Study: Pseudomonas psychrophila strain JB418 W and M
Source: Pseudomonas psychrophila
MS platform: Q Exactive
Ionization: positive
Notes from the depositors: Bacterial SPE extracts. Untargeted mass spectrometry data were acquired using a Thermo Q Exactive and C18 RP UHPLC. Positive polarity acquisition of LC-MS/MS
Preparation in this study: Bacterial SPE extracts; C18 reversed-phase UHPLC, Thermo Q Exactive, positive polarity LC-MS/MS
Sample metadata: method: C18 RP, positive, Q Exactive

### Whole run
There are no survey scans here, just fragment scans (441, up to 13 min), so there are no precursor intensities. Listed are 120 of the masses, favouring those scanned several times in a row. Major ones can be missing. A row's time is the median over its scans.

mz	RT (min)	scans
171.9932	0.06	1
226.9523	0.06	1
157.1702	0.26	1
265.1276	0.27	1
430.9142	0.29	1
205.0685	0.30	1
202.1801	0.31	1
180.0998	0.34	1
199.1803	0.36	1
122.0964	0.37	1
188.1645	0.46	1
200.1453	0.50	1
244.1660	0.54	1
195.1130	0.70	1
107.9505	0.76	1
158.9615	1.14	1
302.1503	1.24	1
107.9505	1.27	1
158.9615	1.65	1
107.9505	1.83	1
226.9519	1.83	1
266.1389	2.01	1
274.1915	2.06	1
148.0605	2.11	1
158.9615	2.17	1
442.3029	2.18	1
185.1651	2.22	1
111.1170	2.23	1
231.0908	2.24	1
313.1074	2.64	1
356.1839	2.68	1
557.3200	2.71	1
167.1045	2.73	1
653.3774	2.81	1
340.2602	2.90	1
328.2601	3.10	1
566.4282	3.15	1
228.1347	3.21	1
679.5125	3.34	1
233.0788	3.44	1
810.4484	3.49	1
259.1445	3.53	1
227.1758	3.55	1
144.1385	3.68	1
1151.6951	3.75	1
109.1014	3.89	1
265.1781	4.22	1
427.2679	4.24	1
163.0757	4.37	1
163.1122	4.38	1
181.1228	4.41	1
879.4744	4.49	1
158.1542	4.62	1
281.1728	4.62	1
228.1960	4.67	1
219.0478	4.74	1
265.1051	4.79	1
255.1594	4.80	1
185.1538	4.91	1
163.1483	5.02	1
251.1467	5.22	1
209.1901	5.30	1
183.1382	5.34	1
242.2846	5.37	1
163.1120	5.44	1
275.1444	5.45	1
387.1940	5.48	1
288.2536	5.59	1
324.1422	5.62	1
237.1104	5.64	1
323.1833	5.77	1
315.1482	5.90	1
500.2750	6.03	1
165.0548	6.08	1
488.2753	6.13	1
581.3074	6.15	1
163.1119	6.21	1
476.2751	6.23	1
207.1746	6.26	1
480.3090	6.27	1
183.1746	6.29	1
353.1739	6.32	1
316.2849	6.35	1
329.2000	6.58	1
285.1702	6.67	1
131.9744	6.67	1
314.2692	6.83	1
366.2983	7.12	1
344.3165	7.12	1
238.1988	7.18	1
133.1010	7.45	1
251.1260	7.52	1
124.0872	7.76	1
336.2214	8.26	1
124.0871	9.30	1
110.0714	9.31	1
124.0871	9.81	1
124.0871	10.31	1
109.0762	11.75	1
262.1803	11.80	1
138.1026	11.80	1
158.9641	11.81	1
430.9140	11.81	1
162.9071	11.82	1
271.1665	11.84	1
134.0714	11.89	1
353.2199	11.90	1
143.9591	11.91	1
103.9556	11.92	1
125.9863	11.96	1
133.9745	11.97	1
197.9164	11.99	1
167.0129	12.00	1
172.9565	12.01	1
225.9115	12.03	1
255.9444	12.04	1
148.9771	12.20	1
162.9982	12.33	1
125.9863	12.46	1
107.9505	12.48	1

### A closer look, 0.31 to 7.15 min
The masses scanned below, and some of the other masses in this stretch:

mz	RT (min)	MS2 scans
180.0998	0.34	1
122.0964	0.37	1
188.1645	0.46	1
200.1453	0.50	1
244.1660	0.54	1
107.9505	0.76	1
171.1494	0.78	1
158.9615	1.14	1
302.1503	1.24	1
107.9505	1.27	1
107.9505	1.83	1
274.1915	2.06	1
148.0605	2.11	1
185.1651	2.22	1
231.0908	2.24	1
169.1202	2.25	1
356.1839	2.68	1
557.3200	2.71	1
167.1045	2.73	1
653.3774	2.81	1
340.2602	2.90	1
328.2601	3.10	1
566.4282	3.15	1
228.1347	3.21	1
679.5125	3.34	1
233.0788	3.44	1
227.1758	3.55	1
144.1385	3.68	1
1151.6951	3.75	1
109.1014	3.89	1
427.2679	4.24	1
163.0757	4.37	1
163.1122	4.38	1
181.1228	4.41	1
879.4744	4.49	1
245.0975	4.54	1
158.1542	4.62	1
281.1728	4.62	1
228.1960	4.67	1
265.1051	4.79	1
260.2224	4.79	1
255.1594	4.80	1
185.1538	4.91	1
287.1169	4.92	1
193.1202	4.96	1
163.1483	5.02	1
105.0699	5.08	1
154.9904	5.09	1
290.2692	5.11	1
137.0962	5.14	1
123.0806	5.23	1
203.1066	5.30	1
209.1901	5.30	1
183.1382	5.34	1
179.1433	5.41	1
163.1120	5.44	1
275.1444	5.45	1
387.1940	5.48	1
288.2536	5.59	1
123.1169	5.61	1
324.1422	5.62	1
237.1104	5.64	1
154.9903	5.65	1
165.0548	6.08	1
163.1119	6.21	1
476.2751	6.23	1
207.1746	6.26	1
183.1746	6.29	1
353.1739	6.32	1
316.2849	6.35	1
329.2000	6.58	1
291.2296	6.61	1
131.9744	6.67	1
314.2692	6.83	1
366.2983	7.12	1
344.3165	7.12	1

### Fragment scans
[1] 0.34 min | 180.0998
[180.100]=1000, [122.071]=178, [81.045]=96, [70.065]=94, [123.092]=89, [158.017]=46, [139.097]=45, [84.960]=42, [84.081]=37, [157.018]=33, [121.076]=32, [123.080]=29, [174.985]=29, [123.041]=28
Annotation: Composition C8H15NNaO2+; not identified further. Another ion of the same compound would help confirm this.

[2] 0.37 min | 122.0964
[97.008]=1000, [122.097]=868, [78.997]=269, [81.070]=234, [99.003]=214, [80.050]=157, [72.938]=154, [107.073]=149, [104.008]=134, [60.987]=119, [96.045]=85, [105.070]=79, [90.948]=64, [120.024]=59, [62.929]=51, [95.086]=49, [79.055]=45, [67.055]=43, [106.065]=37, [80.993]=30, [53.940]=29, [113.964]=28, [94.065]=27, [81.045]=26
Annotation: Ion formula probably C8H12N+.

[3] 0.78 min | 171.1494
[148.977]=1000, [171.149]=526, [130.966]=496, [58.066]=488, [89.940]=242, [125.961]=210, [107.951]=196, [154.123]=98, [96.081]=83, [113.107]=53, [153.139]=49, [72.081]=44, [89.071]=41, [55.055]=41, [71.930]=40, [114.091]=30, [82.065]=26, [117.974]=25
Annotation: Ion C9H19N2O+, likely [M+H]+ of C9H18N2O; structure open. Some main peaks are unassigned, so the spectrum may be mixed.

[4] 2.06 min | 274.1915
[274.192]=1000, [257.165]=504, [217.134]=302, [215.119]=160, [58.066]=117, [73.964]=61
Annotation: Ion C16H24N3O+, likely [M+H]+ of C16H23N3O; structure open. Confidence 0.89.
Fragment ions:
58.066 = C3H8N+
215.119 = C13H15N2O+ (C3H9N lost)
217.134 = C13H17N2O+ (C3H7N lost)
257.165 = C16H21N2O+ (NH3 lost)
274.192 = precursor

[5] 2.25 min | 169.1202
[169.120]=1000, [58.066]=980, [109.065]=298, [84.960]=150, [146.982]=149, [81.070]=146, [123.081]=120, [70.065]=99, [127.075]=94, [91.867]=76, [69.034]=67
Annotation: Small ions: 123.081 C8H11O+, 109.065 C7H9O+.

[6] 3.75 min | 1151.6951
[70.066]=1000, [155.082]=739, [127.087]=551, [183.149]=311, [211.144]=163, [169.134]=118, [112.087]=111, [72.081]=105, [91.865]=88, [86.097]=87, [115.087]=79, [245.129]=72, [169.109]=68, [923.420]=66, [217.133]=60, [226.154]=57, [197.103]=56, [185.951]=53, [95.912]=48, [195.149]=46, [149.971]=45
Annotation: Small ions: 169.134 C9H17N2O+, 169.109 C7H13N4O+, 155.082 C7H11N2O2+, 127.087 C6H11N2O+, 115.087 C5H11N2O+, 112.087 C5H10N3+, 86.097 C5H12N+, 72.081 C4H10N+, 70.066 C4H8N+. Often a marker: 70.066 (proline immonium); isomers are possible.

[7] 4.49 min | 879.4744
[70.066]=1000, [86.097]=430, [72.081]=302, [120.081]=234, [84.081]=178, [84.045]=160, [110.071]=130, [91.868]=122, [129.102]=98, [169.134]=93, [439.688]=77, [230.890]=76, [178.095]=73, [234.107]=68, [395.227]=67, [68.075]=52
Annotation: Small ions: 169.134 C9H17N2O+, 129.102 C6H13N2O+, 120.081 C8H10N+, 110.071 C5H8N3+, 86.097 C5H12N+, 84.081 C5H10N+, 84.045 C4H6NO+, 70.066 C4H8N+. Often a marker: 120.081 (phenylalanine immonium), 86.097 (leucine or isoleucine immonium), 84.081 (lysine or pipecolate immonium); isomers are possible.

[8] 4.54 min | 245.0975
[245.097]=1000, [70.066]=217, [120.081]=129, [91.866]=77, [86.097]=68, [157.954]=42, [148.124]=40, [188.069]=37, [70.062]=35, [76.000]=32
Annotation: Small ions: 86.097 C5H12N+, 70.066 C4H8N+. Often a marker: 86.097 (leucine or isoleucine immonium), 70.066 (proline immonium); isomers are possible.

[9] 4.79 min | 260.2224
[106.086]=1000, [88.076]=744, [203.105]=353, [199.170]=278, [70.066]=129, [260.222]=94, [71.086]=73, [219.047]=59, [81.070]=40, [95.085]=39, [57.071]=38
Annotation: [M+H]+ of C14H29NO3, probably N,N-bis(2-hydroxyethyl)decanamide, CCCCCCCCCC(=O)N(CCO)CCO. Confidence 0.75.
Chance of each structure for C14H29NO3 [M+H]+:
N,N-bis(2-hydroxyethyl)decanamide, CCCCCCCCCC(=O)N(CCO)CCO, p=0.75
not listed, p=0.25
Fragment ions:
70.066 = C4H8N+
71.086 = C5H11+ from *CCCCC
81.070 = C6H9+
88.076 = C4H10NO+
106.086 = C4H12NO2+ from *N(CCO)CCO
199.170 = C12H23O2+ (C2H7NO lost)
260.222 = precursor

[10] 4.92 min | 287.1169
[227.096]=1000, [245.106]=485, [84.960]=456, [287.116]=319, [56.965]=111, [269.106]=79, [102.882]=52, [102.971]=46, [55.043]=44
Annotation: Neutral losses: C2H2O to 245.106, C2H4O2 to 227.096.

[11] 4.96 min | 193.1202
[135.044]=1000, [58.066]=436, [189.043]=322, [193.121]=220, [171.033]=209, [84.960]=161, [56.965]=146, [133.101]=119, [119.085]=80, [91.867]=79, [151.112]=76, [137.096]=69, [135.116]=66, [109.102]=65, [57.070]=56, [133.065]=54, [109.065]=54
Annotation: Small ions: 151.112 C10H15O+, 137.096 C9H13O+, 135.116 C10H15+, 119.085 C9H11+, 109.102 C8H13+, 58.066 C3H8N+.

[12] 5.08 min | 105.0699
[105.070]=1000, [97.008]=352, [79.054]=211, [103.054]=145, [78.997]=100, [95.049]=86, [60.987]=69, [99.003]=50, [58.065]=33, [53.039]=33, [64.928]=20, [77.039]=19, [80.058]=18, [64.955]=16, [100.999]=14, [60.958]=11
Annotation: Composition C8H9+; not identified further.

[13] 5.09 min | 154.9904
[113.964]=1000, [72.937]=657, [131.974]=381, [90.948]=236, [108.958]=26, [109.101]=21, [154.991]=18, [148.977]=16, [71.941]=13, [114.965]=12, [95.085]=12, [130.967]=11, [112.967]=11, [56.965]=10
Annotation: Likely inorganic or metal-containing ion. Confidence 0.80.

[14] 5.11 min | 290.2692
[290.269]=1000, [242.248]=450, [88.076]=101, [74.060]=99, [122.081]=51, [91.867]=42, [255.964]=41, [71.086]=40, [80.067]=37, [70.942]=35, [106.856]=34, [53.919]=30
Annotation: Tentatively N,N-bis(2-hydroxyethyl)dodecan-1-amine oxide, CCCCCCCCCCCC[N+]([O-])(CCO)CCO or a related isomer (C16H35NO3, [M+H]+). Confidence 0.64.
Fragment ions:
71.086 = C5H11+
74.060 = C3H8NO+
88.076 = C4H10NO+
122.081 = C4H12NO3+
242.248 = C15H32NO+ (CH4O2 lost)
290.269 = precursor

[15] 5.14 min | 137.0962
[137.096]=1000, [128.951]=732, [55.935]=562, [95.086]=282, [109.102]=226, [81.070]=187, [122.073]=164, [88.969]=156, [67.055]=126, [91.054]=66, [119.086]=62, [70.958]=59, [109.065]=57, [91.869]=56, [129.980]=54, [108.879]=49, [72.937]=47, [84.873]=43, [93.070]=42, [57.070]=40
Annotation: Composition C9H13O+; not identified further.

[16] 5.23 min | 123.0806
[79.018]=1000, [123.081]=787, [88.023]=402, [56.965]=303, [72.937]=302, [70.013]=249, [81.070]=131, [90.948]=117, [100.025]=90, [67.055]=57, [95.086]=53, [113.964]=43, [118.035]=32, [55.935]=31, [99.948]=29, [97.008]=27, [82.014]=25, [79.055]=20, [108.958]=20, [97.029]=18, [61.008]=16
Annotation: Ion C8H11O+, likely [M+H]+ of C8H10O; structure open.

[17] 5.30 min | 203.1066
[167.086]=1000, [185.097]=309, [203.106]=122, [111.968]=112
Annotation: Ion C13H15O2+, likely [M+H]+ of C13H14O2; structure open. Confidence 0.74.
Chance of each structure for C13H14O2 [M+H]+:
spiro[2-benzofuran-3,1'-cyclohexane]-1-one, O=C1OC2(CCCCC2)c2ccccc21, p=0.12
not listed, p=0.88
Fragment ions:
167.086 = C13H11+ (2 H2O lost)
185.097 = C13H13O+ (H2O lost)
203.106 = precursor

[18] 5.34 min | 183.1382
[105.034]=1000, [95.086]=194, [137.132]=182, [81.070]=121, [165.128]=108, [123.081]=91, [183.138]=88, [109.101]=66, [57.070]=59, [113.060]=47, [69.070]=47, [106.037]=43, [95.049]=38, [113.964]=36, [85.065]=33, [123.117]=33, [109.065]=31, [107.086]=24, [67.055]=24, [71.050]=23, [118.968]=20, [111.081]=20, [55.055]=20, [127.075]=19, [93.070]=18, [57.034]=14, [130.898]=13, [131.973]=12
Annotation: Ion formula probably C11H19O2+. Some main peaks are unassigned, so the spectrum may be mixed.

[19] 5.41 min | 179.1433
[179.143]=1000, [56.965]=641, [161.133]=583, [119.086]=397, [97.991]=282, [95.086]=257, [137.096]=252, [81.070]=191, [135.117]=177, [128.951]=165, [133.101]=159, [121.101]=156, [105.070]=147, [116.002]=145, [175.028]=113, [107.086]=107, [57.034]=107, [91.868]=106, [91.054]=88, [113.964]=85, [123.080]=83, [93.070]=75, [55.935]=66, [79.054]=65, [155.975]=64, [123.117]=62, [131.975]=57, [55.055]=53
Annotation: Composition C12H19O+; not identified further. Confidence 1.00.
Fragment ions:
55.055 = C4H7+
57.034 = C3H5O+
79.054 = C6H7+
81.070 = C6H9+ (C6H10O lost)
91.054 = C7H7+ (C5H12O lost)
93.070 = C7H9+ (C5H10O lost)
95.086 = C7H11+ (C5H8O lost)
105.070 = C8H9+ (C4H10O lost)
107.086 = C8H11+ (C4H8O lost)
119.086 = C9H11+ (C3H8O lost)
121.101 = C9H13+ (C3H6O lost)
123.080 = C8H11O+ (C4H8 lost)
123.117 = C9H15+ (C3H4O lost)
133.101 = C10H13+ (C2H6O lost)
135.117 = C10H15+ (C2H4O lost)
137.096 = C9H13O+ (C3H6 lost)
161.133 = C12H17+ (H2O lost)
179.143 = precursor

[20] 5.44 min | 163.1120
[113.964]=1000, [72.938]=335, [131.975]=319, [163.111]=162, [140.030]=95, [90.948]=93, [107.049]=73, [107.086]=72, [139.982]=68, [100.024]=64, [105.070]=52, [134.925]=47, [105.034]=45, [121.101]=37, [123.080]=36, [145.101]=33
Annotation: Composition C11H15O+; not identified further. This scan alone may not settle the call. Some main peaks are unassigned, so the spectrum may be mixed.

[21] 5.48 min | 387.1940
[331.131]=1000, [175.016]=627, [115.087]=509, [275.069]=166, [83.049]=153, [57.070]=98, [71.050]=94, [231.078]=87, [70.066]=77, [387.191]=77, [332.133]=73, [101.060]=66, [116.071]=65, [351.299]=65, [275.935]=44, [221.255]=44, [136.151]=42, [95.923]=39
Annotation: Neutral losses: C4H8 to 331.131. Small ions: 116.071 C5H10NO2+, 115.087 C5H11N2O+, 101.060 C5H9O2+, 83.049 C5H7O+, 71.050 C4H7O+, 70.066 C4H8N+, 57.070 C4H9+.

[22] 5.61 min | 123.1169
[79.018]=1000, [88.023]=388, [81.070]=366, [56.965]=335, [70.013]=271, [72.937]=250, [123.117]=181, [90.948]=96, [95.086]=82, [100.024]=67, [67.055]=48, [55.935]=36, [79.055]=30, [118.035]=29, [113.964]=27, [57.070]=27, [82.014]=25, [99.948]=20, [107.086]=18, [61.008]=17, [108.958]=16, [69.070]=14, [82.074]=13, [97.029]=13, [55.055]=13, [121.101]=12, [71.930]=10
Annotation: Composition C9H15+; not identified further. Some main peaks are unassigned, so the spectrum may be mixed.

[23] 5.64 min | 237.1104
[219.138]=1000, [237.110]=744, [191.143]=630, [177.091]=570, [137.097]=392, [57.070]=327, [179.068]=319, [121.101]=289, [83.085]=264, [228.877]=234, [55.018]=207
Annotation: Small ions: 137.097 C9H13O+, 121.101 C9H13+, 83.085 C6H11+, 57.070 C4H9+, 55.018 C3H3O+.

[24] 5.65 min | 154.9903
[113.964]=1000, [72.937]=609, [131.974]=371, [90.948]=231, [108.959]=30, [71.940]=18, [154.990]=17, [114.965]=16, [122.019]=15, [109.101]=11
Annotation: Likely inorganic or metal-containing ion. Confidence 0.80.

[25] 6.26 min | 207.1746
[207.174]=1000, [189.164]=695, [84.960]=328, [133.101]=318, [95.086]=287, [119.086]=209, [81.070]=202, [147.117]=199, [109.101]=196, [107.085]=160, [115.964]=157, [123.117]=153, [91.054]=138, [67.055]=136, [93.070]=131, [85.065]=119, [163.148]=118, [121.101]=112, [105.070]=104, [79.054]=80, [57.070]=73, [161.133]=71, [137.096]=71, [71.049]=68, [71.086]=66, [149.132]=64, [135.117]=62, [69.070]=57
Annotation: Ion C14H23O+, likely [M+H]+ of C14H22O; structure open. Confidence 0.74.
Fragment ions:
57.070 = C4H9+
67.055 = C5H7+
69.070 = C5H9+
71.049 = C4H7O+
71.086 = C5H11+
79.054 = C6H7+
81.070 = C6H9+
85.065 = C5H9O+
91.054 = C7H7+
93.070 = C7H9+
95.086 = C7H11+
105.070 = C8H9+
107.085 = C8H11+
109.101 = C8H13+ (C6H10O lost)
119.086 = C9H11+ (C5H12O lost)
121.101 = C9H13+ (C5H10O lost)
123.117 = C9H15+ (C5H8O lost)
133.101 = C10H13+ (C4H10O lost)
135.117 = C10H15+ (C4H8O lost)
137.096 = C9H13O+ (C5H10 lost)
147.117 = C11H15+ (C3H8O lost)
149.132 = C11H17+ (C3H6O lost)
161.133 = C12H17+ (C2H6O lost)
163.148 = C12H19+ (C2H4O lost)
189.164 = C14H21+ (H2O lost)
207.174 = precursor

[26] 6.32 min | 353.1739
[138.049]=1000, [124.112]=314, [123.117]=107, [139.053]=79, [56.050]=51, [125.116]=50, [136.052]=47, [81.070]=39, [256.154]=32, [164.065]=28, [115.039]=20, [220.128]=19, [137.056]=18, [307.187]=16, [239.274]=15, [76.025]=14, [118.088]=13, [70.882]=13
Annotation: Small ions: 124.112 C8H14N+, 123.117 C9H15+, 56.050 C3H6N+. Formula candidates: C14H29N2O6S+ 0.24.

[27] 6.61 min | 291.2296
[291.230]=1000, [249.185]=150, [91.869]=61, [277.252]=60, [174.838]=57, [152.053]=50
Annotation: Composition C17H32NaO2+; not identified further. Another ion of the same compound would help confirm this.

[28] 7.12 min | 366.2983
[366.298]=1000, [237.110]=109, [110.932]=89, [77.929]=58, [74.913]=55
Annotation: Composition C20H41NNaO3+; not identified further. Another ion of the same compound would help confirm this.

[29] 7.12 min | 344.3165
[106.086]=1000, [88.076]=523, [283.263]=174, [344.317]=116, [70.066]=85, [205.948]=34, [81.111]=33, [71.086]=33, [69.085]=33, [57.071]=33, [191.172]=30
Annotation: Likely N,N-bis(2-hydroxyethyl)hexadecanamide, CCCCCCCCCCCCCCCC(=O)N(CCO)CCO or a close isomer (C20H41NO3, [M+H]+). Confidence 0.77.
Fragment ions:
70.066 = C4H8N+
88.076 = C4H10NO+
106.086 = C4H12NO2+
283.263 = C18H35O2+ (C2H7NO lost)
344.317 = precursor

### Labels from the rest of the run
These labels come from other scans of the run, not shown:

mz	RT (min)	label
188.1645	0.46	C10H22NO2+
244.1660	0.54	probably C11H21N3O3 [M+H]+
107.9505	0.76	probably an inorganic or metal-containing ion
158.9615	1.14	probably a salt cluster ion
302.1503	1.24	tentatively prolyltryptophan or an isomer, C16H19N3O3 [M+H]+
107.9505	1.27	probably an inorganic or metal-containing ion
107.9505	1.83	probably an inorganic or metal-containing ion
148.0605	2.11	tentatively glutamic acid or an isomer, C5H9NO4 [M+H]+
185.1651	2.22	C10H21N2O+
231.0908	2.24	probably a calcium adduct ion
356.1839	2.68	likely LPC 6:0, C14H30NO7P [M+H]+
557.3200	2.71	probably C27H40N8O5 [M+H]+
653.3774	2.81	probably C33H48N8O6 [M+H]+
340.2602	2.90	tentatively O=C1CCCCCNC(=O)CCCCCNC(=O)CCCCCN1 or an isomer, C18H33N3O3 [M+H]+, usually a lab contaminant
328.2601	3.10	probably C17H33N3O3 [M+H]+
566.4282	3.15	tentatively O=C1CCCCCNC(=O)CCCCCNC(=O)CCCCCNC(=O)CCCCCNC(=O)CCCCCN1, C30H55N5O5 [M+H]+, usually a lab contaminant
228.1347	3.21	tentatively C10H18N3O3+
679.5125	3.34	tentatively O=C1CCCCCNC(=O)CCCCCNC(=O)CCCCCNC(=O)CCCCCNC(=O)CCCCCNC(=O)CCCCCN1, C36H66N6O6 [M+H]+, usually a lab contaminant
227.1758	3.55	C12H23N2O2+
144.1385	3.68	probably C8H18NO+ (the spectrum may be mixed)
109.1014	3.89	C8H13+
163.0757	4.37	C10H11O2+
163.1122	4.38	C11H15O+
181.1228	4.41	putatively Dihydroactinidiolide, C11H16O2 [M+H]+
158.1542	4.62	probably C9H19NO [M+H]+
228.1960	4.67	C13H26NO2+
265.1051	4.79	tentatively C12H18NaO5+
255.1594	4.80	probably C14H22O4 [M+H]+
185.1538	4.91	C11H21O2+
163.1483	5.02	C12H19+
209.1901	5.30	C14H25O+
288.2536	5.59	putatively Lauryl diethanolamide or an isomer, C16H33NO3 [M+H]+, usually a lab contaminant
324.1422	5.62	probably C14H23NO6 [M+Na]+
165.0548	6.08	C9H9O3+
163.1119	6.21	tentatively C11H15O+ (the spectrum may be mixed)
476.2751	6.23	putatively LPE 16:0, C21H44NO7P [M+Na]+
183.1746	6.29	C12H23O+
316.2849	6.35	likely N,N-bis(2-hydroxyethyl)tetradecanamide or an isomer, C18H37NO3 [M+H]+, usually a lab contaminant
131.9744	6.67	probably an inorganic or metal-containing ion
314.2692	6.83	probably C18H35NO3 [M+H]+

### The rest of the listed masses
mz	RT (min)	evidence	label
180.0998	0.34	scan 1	probably C8H15NNaO2+
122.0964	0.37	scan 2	tentatively C8H12N+
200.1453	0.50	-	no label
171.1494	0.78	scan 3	probably C9H18N2O [M+H]+ (the spectrum may be mixed)
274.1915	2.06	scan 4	probably C16H23N3O [M+H]+
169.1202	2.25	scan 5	no label
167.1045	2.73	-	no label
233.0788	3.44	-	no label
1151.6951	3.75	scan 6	no label
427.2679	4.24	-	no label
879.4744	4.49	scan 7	no label
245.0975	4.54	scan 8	no label
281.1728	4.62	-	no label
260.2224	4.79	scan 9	likely N,N-bis(2-hydroxyethyl)decanamide, C14H29NO3 [M+H]+, usually a lab contaminant
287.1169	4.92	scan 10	no label
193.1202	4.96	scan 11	no label
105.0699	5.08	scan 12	probably C8H9+
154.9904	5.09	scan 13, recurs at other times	probably an inorganic or metal-containing ion (perhaps background, or a peak's tail)
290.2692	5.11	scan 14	tentatively N,N-bis(2-hydroxyethyl)dodecan-1-amine oxide or an isomer, C16H35NO3 [M+H]+, usually a lab contaminant
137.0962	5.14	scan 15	probably C9H13O+
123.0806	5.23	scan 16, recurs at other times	probably C8H10O [M+H]+ (perhaps background, or a peak's tail)
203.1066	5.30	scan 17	probably C13H14O2 [M+H]+
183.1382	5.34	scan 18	tentatively C11H19O2+ (the spectrum may be mixed)
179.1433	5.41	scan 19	C12H19O+
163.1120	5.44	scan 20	probably C11H15O+ (the spectrum may be mixed)
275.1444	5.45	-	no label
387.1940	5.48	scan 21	no label
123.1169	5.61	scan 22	probably C9H15+ (the spectrum may be mixed)
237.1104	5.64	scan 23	no label
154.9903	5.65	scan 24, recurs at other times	probably an inorganic or metal-containing ion (perhaps background, or a peak's tail)
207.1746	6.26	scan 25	probably C14H22O [M+H]+
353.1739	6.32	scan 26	no label
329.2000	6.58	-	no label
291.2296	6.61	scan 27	probably C17H32NaO2+
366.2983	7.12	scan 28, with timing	probably [M+Na]+ of the molecule that gives 344.3165 (likely N,N-bis(2-hydroxyethyl)hexadecanamide or an isomer), usually a lab contaminant
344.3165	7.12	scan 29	likely N,N-bis(2-hydroxyethyl)hexadecanamide or an isomer, C20H41NO3 [M+H]+, usually a lab contaminant

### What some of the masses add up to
- At 7.12 min, 2 masses probably come from one molecule, likely N,N-bis(2-hydroxyethyl)hexadecanamide or an isomer (C20H41NO3), usually a lab contaminant: 344.3165 [M+H]+ and 366.2983 [M+Na]+.